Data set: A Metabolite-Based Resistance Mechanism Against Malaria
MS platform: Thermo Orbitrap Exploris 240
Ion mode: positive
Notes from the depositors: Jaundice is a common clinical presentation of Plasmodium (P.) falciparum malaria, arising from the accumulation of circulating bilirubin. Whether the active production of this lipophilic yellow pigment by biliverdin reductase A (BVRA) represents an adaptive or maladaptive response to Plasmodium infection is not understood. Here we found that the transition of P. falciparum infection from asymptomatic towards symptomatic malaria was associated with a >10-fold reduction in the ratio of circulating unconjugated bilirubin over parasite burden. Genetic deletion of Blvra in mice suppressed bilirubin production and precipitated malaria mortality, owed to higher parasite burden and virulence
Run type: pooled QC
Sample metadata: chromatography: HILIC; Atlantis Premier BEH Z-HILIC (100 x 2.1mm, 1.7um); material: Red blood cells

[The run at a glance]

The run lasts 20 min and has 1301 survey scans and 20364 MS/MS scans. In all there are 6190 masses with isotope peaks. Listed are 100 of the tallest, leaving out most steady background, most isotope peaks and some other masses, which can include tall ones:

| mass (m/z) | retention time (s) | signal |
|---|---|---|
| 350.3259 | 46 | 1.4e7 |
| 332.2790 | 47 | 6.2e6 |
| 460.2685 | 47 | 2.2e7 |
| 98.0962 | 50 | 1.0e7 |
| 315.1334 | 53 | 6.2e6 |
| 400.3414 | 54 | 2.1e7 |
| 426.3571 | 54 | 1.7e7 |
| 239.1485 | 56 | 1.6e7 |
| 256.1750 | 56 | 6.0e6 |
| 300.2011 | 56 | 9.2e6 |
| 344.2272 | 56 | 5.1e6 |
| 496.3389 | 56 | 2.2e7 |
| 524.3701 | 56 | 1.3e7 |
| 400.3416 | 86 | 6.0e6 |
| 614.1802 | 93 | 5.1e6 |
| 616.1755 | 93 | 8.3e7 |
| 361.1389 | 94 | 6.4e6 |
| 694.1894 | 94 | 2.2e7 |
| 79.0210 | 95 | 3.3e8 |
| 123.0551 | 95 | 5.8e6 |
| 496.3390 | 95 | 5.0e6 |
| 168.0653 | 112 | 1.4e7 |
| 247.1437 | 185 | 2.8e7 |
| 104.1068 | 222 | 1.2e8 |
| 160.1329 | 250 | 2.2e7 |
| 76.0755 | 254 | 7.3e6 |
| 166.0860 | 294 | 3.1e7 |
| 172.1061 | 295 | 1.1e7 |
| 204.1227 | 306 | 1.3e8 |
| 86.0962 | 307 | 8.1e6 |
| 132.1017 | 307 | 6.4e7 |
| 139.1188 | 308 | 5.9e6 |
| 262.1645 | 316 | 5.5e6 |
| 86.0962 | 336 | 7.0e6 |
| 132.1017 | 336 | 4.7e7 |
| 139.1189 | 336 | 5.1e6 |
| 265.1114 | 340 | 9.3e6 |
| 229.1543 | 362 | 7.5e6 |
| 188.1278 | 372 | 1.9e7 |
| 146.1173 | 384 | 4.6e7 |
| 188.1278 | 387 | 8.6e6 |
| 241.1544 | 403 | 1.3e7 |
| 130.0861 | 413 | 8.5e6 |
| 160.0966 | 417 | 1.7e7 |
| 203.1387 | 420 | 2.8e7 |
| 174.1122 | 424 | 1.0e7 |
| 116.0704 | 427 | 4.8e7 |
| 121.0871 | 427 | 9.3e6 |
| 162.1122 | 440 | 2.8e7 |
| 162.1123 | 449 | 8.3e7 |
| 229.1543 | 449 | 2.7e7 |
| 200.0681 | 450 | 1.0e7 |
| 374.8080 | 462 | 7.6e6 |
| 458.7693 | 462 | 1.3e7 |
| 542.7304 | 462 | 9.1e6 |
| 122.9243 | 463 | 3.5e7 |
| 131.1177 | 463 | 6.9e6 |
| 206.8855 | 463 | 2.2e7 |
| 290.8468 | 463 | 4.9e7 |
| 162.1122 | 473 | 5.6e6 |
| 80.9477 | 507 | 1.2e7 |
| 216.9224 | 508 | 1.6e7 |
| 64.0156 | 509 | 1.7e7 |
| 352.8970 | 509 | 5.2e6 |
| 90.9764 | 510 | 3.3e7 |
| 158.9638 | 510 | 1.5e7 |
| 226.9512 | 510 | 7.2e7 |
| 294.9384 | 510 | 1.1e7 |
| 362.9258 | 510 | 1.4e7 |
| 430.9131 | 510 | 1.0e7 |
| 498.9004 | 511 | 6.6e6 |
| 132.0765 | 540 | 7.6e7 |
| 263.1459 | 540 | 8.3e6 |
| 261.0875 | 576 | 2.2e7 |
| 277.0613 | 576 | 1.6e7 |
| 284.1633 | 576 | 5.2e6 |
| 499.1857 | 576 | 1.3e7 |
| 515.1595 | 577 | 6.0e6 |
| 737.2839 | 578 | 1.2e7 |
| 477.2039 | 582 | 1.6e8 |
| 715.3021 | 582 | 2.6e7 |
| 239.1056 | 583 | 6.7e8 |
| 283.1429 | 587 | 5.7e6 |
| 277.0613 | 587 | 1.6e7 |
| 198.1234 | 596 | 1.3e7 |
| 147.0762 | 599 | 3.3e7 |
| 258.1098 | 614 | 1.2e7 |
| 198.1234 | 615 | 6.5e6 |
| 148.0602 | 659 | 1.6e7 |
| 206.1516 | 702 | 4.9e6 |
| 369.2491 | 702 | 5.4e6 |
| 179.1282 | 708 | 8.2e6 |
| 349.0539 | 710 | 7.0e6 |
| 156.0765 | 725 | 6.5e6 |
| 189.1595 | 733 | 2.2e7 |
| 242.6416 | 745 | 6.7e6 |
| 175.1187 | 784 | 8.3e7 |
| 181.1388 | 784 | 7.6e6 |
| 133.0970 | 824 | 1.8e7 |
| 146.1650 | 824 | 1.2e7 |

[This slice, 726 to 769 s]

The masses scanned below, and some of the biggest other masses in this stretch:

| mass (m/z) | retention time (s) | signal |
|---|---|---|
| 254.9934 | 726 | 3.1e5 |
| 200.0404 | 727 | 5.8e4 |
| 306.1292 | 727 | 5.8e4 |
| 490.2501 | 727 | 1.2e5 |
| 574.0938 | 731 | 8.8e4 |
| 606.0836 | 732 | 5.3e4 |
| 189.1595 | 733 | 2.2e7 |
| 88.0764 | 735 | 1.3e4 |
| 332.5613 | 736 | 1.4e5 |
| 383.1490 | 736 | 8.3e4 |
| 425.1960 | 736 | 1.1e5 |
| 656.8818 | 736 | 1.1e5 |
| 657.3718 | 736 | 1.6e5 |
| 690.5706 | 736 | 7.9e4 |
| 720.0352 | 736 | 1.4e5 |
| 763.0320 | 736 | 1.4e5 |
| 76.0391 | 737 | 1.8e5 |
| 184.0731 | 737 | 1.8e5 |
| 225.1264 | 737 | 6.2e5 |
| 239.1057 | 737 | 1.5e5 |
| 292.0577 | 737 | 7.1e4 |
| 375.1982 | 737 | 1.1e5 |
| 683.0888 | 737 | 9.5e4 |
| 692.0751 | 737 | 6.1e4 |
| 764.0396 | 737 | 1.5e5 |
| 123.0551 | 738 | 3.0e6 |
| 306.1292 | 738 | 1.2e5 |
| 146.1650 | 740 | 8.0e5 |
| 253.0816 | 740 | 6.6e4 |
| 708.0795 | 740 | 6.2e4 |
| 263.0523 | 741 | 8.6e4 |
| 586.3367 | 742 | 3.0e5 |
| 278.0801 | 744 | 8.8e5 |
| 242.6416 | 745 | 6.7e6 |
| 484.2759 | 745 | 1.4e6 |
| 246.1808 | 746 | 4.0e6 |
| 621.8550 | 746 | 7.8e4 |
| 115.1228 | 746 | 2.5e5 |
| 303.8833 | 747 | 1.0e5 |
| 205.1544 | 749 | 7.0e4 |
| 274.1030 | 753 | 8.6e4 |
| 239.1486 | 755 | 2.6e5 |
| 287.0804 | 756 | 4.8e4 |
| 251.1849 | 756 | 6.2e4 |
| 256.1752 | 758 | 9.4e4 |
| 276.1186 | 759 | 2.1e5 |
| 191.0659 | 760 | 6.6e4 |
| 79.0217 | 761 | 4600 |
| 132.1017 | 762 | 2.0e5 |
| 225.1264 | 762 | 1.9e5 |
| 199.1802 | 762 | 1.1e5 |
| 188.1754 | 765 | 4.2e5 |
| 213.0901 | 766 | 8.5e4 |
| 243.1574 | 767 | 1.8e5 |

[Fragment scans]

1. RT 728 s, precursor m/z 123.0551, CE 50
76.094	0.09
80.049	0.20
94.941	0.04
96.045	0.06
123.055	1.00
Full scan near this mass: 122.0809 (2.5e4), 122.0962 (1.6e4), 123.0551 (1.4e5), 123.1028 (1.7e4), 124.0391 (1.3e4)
Assigned product ions: 96.045 C5H6NO+, 80.049 C5H6N+. [M+H]+ of C6H6N2O; a weak lead is Isonicotinamide, NC(=O)c1ccncc1 or something close to it.

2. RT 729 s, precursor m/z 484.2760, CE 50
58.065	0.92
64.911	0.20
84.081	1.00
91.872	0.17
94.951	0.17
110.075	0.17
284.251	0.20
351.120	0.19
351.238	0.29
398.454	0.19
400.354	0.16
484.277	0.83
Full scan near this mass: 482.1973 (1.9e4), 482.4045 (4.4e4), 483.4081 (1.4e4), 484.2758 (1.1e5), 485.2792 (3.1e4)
Unknown.

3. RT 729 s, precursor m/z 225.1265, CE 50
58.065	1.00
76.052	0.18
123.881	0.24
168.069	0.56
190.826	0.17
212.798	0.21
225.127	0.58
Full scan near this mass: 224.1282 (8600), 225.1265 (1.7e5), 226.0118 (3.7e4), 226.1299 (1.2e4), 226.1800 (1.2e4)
Composition C8H21N2O3S+; not identified further. A better scan would help confirm this.

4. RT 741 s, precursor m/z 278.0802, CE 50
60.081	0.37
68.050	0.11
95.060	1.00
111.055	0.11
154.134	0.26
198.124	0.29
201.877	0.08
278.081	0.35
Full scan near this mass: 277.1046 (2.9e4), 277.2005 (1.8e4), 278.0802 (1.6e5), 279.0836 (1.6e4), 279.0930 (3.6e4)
Assigned ions: 95.060 C5H7N2+, 60.081 C3H10N+. Ion C9H16N3O5S+, likely [M]+ of C9H16N3O5S; structure open. Likely class: Carboxylic acids and derivatives.
Candidates, with the chance of each: C[N+](C)(C)C(Cc1cnc(S(=O)(=O)O)[nH]1)C(=O)[O-] as [M]+, p=15%; C[N+](C)(C)C(Cc1cn(S(=O)(=O)O)cn1)C(=O)O as [M]+ (in silico), p=9%; none of these, p=76%

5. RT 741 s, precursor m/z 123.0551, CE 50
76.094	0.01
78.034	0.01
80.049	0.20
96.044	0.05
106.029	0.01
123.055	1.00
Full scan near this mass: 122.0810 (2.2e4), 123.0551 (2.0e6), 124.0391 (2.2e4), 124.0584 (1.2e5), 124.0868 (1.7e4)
Assigned ions: 96.044 C5H6NO+, 80.049 C5H6N+. Composition C6H7N2O+; not identified further.

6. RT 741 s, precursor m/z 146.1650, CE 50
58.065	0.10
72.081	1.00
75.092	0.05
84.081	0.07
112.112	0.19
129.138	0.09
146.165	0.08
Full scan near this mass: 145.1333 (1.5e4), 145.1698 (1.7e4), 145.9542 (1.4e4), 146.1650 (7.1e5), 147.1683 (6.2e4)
Fragment formulas: 72.081 C4H10N+, 58.065 C3H8N+. spermidine, C7H19N3, [M+H]+, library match (level 2). SMILES C(N)CCNCCCCN

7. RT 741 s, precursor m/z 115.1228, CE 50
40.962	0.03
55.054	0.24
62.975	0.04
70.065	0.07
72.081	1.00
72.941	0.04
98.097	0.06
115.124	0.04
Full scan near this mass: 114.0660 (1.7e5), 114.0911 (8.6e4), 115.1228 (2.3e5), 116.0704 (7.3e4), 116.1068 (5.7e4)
Fragments: 98.097 C6H12N+, 72.081 C4H10N+, 70.065 C4H8N+, 55.054 C4H7+. Ion C6H15N2+, likely [M+H]+ of C6H14N2; structure open.
Candidates for C6H14N2 [M+H]+, with the chance of each: 2,4,5-trimethylimidazolidine, CC1NC(C)C(C)N1, p=5%; 2-methyl-1,3-diazepane, CC1NCCCCN1, p=4%; N'-ethenylbutane-1,4-diamine, C=CNCCCCN, p=4%; 2-(aziridin-1-yl)-2-methylpropan-1-amine, CC(C)(CN)N1CC1, p=3%; none of these, p=84%

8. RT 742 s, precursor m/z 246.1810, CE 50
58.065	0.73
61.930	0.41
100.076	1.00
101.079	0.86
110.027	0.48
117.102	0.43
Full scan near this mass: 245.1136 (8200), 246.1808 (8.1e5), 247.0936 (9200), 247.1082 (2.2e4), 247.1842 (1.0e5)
Assigned product ions: 100.076 C5H10NO+, 58.065 C3H8N+. Composition C11H24N3O3+; not identified further.

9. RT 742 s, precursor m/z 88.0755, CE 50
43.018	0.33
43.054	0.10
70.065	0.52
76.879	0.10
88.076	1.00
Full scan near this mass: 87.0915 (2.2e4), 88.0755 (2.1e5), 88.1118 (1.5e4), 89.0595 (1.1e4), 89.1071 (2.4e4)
Ion C4H10NO+, likely [M+H]+ of C4H9NO; structure open.

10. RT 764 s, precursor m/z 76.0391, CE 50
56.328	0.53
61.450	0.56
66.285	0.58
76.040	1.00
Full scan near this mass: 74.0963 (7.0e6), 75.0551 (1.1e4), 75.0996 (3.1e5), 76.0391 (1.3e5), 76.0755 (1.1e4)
Best ion formula, uncertain: C2H6NO2+. May be an in-source fragment. Much of the strong signal is not assigned to this ion.

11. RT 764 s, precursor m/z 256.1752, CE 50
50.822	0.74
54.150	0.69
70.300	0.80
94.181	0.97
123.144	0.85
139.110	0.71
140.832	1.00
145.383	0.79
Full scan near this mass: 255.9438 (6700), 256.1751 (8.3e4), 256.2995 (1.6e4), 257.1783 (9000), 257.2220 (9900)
Composition C10H26NO6+; not identified further. Another ion of the same compound would help confirm this. Much of the strong signal is not assigned to this ion.

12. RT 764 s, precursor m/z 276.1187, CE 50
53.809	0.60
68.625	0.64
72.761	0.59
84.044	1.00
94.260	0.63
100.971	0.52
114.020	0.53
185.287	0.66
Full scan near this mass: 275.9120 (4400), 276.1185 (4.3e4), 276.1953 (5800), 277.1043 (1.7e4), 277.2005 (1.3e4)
Composition C10H18N3O6+; not identified further. A better scan would help confirm this. Much of the strong signal is not assigned to this ion.

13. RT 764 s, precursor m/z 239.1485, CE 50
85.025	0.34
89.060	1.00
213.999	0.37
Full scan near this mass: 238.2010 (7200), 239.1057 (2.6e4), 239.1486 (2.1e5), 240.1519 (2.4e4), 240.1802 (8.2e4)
Ion C10H23O6+, likely [M+H]+ of C10H22O6; structure open.
Candidates for C10H22O6 [M+H]+, with the chance of each: pentaethylene glycol, OCCOCCOCCOCCOCCO, p=48%; none of these, p=52%

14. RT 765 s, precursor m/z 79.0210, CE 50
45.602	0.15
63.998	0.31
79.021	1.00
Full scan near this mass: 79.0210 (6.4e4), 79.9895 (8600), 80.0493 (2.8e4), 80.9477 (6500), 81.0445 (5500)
[M+H]+ of C2H6OS, probably Dimethyl sulfoxide, C[S+](C)[O-]. A better scan would help confirm this.
Candidates for C2H6OS [M+H]+, with the chance of each: Dimethyl sulfoxide, C[S+](C)[O-], p=84%; none of these, p=16%

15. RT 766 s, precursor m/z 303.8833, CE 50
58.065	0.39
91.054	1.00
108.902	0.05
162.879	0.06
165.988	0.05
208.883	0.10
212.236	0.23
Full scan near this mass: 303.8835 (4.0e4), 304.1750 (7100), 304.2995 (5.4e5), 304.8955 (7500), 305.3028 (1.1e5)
Not annotated. The spectrum may be mixed.

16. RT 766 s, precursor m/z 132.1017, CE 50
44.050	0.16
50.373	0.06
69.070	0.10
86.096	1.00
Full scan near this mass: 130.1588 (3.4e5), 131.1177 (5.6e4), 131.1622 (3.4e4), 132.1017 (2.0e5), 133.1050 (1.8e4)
Fragments: 86.096 C5H12N+, 69.070 C5H9+, 44.050 C2H6N+. [M+H]+ of C6H13NO2; probably Leucine, CC(C)CC(N)C(=O)O or a near isomer.

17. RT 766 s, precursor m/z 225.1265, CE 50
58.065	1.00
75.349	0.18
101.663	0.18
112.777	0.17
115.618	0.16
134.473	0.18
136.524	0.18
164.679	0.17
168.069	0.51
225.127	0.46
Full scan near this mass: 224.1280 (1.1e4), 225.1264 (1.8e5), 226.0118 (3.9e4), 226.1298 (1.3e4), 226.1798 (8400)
Fragments: 168.069 C5H14NO3S+, 58.065 C3H8N+. Composition C8H21N2O3S+; not identified further.

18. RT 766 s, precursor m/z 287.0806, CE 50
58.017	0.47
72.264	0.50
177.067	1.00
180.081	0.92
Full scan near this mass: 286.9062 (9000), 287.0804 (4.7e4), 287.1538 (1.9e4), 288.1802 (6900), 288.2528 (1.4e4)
Best ion formula, uncertain: C9H21O6P2+. A better scan would help confirm this.

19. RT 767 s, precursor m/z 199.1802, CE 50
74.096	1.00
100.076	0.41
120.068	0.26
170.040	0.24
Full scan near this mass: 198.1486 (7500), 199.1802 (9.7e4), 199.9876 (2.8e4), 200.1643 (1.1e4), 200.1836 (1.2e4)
Fragment formulas: 100.076 C5H10NO+, 74.096 C4H12N+. Ion C11H23N2O+, likely [M+H]+ of C11H22N2O; structure open.
Candidates for C11H22N2O [M+H]+, with the chance of each: 3-cyclohexyl-1,1-diethylurea, CCN(CC)C(=O)NC1CCCCC1, p=37%; none of these, p=63%

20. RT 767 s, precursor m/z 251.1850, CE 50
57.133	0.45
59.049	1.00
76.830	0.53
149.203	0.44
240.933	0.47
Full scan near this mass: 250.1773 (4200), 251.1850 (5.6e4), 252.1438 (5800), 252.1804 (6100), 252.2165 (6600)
Composition C12H27O5+; not identified further. A better scan would help confirm this. Much of the strong signal is not assigned to this ion.

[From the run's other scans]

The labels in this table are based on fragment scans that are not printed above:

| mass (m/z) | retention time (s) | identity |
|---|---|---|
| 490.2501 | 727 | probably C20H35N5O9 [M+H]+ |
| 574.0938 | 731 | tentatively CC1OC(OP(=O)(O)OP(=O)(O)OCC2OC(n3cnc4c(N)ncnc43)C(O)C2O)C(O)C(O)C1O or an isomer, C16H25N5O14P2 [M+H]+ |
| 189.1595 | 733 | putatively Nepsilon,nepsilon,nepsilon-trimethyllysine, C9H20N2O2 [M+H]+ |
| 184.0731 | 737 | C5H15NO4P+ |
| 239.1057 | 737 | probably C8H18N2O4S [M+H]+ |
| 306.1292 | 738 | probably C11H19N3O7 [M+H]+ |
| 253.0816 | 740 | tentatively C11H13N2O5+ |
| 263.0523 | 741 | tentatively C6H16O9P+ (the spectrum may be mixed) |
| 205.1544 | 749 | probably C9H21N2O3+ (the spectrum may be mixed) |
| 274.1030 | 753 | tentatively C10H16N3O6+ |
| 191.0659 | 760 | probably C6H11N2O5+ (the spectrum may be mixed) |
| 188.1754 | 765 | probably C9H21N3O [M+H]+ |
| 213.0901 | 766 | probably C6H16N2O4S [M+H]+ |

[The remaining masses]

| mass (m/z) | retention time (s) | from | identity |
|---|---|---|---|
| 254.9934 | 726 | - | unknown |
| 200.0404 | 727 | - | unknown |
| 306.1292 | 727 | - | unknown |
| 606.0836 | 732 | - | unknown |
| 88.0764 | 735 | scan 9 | probably C4H9NO [M+H]+ |
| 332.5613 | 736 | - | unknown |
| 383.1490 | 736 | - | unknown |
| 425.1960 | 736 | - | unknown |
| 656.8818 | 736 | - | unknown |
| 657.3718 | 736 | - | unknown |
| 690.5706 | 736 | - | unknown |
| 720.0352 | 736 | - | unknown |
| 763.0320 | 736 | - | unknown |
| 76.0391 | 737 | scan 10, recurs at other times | tentatively C2H6NO2+ (the spectrum may be mixed) (perhaps background, or a peak's tail) |
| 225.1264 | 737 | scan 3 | probably C8H21N2O3S+ |
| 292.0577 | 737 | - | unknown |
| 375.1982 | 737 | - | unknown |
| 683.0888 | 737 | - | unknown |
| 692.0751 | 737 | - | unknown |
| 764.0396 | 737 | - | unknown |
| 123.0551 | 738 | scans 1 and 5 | tentatively Isonicotinamide or an isomer, C6H6N2O [M+H]+ |
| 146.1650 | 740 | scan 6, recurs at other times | putatively spermidine, C7H19N3 [M+H]+ (perhaps background, or a peak's tail) |
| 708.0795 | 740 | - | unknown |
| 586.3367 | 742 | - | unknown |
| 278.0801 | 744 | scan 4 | probably C9H16N3O5S [M]+ |
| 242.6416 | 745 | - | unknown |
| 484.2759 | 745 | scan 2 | unknown |
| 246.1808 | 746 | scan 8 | C11H24N3O3+ |
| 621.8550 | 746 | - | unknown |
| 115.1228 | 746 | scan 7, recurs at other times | probably C6H14N2 [M+H]+ (perhaps background, or a peak's tail) |
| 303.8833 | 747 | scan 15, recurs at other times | unknown (perhaps background, or a peak's tail) |
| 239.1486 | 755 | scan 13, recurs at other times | probably C10H22O6 [M+H]+ (perhaps background, or a peak's tail) |
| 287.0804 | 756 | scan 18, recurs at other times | tentatively C9H21O6P2+ (perhaps background, or a peak's tail) |
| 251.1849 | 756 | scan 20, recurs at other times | probably C12H27O5+ (the spectrum may be mixed) (perhaps background, or a peak's tail) |
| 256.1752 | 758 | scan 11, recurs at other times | probably C10H26NO6+ (the spectrum may be mixed) (perhaps background, or a peak's tail) |
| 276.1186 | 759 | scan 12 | probably C10H18N3O6+ (the spectrum may be mixed) |
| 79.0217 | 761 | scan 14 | likely Dimethyl sulfoxide, C2H6OS [M+H]+, usually a lab contaminant |
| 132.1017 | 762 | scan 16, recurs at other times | likely Leucine or an isomer, C6H13NO2 [M+H]+ (perhaps background, or a peak's tail) |
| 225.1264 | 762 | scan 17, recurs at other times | C8H21N2O3S+ (perhaps background, or a peak's tail) |
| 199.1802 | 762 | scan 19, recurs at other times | probably C11H22N2O [M+H]+ (perhaps background, or a peak's tail) |
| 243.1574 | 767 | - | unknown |